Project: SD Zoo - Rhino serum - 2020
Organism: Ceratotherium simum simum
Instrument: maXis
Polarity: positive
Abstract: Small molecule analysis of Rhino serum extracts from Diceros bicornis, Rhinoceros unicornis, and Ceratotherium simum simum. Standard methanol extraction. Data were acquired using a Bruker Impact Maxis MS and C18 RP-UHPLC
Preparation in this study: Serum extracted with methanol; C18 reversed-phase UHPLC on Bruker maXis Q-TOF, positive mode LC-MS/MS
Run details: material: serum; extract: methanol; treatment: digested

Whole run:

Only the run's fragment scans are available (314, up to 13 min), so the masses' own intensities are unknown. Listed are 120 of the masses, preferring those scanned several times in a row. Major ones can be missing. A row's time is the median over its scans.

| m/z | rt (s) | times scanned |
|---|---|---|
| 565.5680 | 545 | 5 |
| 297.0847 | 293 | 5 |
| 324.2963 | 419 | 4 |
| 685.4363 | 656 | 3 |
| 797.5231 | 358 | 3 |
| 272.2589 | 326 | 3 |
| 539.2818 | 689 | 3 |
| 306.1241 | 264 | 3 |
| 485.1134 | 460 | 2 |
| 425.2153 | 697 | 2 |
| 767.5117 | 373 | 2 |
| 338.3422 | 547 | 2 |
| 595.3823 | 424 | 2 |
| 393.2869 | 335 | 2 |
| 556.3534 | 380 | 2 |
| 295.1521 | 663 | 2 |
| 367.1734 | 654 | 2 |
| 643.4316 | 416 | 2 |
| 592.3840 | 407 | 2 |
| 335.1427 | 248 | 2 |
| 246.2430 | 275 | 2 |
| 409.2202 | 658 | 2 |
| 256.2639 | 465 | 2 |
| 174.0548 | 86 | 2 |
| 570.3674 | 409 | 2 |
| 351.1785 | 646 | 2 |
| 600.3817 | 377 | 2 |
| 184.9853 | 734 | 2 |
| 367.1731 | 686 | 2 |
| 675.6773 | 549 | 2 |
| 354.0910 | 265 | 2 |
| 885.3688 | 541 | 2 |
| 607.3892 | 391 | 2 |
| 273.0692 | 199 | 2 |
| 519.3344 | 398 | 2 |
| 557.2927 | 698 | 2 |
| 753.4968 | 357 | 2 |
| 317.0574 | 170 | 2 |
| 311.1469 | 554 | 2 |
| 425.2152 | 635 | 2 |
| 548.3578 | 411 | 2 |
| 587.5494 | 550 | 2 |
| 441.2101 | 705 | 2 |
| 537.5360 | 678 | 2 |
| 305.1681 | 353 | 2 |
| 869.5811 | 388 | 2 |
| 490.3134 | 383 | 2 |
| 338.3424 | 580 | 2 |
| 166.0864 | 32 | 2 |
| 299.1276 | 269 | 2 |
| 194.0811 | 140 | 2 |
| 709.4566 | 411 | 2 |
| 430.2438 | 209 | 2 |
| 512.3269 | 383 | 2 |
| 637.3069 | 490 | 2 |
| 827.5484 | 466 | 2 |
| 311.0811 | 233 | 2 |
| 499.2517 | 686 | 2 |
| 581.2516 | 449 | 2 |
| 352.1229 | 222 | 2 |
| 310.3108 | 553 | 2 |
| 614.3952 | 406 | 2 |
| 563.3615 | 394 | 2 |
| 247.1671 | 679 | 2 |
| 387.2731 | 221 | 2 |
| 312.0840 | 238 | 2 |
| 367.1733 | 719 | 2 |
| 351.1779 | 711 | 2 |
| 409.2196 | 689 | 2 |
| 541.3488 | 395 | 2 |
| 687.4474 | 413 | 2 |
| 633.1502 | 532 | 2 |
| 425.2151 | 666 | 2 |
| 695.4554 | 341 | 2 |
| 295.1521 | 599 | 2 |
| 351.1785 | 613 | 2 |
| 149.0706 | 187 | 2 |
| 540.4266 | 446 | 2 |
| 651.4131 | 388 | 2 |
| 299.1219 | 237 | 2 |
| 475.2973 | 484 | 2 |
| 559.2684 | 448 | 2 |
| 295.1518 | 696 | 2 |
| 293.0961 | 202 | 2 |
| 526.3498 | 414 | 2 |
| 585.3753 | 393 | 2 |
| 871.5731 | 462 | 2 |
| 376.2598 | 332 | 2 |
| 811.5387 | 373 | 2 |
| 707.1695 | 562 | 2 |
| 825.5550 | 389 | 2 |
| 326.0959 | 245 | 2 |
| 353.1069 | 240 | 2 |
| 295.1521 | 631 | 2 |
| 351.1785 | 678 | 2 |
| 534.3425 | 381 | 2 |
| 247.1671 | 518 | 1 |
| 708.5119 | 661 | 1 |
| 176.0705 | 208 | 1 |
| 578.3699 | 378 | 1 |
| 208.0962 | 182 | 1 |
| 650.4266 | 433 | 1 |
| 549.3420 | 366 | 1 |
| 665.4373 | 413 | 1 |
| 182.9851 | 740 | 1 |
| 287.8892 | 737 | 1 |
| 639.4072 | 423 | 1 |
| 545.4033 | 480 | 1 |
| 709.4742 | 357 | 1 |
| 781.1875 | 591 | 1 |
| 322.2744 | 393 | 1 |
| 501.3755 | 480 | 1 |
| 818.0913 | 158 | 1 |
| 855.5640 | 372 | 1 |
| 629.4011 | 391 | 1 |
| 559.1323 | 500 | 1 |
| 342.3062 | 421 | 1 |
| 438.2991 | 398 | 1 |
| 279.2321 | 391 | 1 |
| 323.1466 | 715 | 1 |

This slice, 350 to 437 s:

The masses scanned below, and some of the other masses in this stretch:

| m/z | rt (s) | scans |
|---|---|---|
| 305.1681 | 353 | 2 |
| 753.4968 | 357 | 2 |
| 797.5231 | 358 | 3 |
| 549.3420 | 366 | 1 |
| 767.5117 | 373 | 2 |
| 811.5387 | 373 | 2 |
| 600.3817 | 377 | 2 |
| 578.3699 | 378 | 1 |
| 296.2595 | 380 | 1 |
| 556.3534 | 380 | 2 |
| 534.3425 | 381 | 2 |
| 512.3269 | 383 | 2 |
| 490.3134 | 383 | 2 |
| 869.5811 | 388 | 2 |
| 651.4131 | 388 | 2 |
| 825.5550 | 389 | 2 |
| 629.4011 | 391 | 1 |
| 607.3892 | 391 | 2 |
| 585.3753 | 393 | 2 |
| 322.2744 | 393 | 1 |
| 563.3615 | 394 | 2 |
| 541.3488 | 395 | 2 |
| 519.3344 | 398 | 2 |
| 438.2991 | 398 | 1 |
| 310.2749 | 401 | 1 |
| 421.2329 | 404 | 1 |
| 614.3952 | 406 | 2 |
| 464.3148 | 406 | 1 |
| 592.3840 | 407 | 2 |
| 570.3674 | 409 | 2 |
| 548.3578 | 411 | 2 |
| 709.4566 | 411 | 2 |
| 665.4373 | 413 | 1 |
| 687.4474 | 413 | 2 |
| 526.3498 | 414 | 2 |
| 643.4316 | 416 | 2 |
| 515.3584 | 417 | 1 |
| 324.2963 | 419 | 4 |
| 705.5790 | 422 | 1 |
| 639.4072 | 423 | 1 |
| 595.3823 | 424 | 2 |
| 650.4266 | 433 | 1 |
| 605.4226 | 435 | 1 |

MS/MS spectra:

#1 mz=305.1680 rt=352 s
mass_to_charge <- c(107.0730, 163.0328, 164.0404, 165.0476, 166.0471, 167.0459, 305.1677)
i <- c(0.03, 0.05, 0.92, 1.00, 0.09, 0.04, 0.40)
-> Tentative formulas, best first: C17H25N2OS+, score 0.45. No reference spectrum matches.

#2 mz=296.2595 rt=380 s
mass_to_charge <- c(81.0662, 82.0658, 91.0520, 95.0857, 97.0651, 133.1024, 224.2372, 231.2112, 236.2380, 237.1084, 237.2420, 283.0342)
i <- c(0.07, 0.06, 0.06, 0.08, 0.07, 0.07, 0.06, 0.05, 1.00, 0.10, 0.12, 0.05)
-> Precursor loses C2H4O2 to 236.2380. Small ions: 97.0651 C6H9O+, 95.0857 C7H11+. No confident formula. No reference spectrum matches.

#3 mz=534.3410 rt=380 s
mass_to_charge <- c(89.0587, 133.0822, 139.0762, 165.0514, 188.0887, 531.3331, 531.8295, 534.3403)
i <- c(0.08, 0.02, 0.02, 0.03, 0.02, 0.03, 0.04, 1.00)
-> Ion formula probably C28H49NNaO7+.

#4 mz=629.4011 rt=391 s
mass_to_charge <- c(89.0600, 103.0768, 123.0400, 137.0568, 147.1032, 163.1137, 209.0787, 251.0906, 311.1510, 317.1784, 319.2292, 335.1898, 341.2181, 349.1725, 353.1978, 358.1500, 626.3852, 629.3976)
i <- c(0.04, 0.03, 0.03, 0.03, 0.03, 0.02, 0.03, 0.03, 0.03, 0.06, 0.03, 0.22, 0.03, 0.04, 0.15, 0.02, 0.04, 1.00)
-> Ion formula probably C35H58NaO8+. This scan alone may not settle the call.

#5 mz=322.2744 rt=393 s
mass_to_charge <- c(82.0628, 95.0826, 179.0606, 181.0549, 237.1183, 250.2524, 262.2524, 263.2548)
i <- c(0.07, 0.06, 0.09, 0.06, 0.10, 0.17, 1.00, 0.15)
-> Precursor loses C2H4O2 to 262.2524. Tentative formulas, best first: C20H36NO2+, score 0.39. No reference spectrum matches.

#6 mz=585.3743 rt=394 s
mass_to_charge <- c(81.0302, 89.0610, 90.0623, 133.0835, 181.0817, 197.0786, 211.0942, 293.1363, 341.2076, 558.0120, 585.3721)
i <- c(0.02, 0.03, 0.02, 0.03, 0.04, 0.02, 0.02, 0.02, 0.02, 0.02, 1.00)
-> Ion formula probably C28H58O10P+. This scan alone may not settle the call.

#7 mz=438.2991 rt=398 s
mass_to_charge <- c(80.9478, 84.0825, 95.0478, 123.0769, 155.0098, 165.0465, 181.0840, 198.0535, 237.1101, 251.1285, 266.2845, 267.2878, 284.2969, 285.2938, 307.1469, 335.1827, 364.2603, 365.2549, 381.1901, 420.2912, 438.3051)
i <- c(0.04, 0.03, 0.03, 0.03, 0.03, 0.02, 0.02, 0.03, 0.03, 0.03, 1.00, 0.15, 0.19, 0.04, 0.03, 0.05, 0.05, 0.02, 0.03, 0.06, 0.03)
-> Tentative formulas, best first: C21H45NO6P+, score 0.78. Top candidate: [M+H]+ of C21H44NO6P. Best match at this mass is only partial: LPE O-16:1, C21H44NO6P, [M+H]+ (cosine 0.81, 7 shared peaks).

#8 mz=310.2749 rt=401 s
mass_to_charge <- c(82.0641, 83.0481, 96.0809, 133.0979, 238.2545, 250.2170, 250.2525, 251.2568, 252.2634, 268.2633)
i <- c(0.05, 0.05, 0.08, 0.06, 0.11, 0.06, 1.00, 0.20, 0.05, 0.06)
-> Precursor loses C2H4O2 to 250.2525. Likely the lipid Cer 19:1;O2 (C19H37NO3, [M+H-H2O]+).

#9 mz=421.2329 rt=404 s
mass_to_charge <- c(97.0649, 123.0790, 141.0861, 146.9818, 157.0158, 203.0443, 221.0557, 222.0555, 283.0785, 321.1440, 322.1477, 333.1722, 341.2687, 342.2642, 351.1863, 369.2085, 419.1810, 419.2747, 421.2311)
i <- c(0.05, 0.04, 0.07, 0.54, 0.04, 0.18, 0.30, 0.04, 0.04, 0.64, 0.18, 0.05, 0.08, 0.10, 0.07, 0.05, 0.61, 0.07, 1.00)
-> The ion is C18H39NaO7P+. This scan alone may not settle the call.

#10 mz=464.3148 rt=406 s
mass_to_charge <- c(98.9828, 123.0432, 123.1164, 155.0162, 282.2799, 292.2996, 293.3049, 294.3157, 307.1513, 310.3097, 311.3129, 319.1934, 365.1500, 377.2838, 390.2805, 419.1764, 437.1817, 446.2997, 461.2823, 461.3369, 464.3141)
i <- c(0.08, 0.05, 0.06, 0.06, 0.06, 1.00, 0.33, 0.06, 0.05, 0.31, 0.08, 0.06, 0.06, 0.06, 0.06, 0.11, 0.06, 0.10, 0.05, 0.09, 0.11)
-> Likely the lipid LPE O-18:2 (C23H46NO6P, [M+H]+). This scan alone may not settle the call.

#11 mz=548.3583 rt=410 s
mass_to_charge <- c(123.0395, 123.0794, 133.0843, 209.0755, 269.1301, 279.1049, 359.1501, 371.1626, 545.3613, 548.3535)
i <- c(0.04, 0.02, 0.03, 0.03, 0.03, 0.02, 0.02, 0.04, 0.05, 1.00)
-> Ion formula probably C24H55NO10P+. This scan alone may not settle the call.

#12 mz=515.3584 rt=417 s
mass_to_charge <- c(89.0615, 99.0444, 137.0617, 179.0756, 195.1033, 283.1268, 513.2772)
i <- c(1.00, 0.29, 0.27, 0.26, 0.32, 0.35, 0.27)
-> Ion formula probably C28H51O8+. Much of the strong signal is not assigned to this ion.

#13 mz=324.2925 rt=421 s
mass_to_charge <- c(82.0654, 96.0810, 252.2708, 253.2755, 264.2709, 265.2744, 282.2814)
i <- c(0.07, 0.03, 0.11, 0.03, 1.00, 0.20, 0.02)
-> Precursor loses C2H4O2 to 264.2709. Small ions: 82.0654 C5H8N+. No confident formula. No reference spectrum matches.

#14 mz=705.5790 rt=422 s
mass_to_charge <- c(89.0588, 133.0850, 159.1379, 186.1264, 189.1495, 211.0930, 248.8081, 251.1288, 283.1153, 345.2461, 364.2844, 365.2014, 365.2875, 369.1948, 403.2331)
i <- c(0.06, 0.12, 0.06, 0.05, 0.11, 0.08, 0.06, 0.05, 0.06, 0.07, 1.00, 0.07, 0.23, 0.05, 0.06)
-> Small ions: 159.1379 C9H19O2+, 89.0588 C4H9O2+. No confident formula. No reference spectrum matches.

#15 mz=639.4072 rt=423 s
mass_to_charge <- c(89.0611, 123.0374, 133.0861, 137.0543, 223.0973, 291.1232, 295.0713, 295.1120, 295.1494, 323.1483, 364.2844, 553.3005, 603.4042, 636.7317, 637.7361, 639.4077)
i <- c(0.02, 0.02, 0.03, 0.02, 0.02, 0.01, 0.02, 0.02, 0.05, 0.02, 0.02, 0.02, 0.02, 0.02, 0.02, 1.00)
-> Ion formula probably C33H60NaO10+. This scan alone may not settle the call.

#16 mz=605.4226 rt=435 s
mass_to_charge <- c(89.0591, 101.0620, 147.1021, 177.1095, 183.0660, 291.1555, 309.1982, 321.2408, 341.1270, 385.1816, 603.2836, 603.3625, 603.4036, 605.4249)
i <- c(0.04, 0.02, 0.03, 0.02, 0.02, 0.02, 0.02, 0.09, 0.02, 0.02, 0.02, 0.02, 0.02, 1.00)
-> Ion formula probably C30H62NaO10+. This scan alone may not settle the call.

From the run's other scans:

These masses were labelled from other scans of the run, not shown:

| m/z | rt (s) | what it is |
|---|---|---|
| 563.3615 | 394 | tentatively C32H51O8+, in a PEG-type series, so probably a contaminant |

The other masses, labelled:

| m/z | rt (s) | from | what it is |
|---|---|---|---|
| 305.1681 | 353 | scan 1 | unknown |
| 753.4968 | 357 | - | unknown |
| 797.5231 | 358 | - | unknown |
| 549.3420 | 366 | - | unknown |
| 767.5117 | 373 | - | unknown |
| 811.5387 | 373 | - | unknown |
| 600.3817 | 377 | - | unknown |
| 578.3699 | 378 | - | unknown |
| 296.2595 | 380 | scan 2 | unknown |
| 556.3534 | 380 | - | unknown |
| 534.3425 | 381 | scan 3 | tentatively C28H49NNaO7+ |
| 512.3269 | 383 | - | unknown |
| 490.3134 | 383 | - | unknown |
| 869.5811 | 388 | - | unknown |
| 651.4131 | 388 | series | probably a PEG-type polymer or detergent, one of a series with steps of C2H4O |
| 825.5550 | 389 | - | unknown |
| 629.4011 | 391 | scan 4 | tentatively C35H58NaO8+, in a PEG-type series, so probably a contaminant |
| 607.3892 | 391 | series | probably a PEG-type polymer or detergent, one of a series with steps of C2H4O |
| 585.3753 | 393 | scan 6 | tentatively C28H58O10P+, in a PEG-type series, so probably a contaminant |
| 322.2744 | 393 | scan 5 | unknown |
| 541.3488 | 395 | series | probably a PEG-type polymer or detergent, one of a series with steps of C2H4O |
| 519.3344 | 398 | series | probably a PEG-type polymer or detergent, one of a series with steps of C2H4O |
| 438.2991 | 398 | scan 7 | unknown |
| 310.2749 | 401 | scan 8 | likely Cer 19:1;O2, C19H37NO3 [M+H-H2O]+ |
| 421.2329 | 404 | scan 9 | probably C18H39NaO7P+ |
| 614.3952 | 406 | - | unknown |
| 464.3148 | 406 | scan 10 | likely LPE O-18:2, C23H46NO6P [M+H]+ |
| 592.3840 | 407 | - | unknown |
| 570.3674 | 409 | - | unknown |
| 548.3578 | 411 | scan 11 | tentatively C24H55NO10P+ |
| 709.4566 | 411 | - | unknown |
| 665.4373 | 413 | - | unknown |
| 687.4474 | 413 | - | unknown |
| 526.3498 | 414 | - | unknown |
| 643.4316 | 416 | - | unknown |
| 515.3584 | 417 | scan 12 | tentatively C28H51O8+ (the spectrum may be mixed) |
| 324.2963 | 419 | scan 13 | unknown |
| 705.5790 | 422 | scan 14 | unknown |
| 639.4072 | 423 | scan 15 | tentatively C33H60NaO10+ |
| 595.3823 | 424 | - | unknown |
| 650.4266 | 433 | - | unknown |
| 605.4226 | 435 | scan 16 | tentatively C30H62NaO10+ |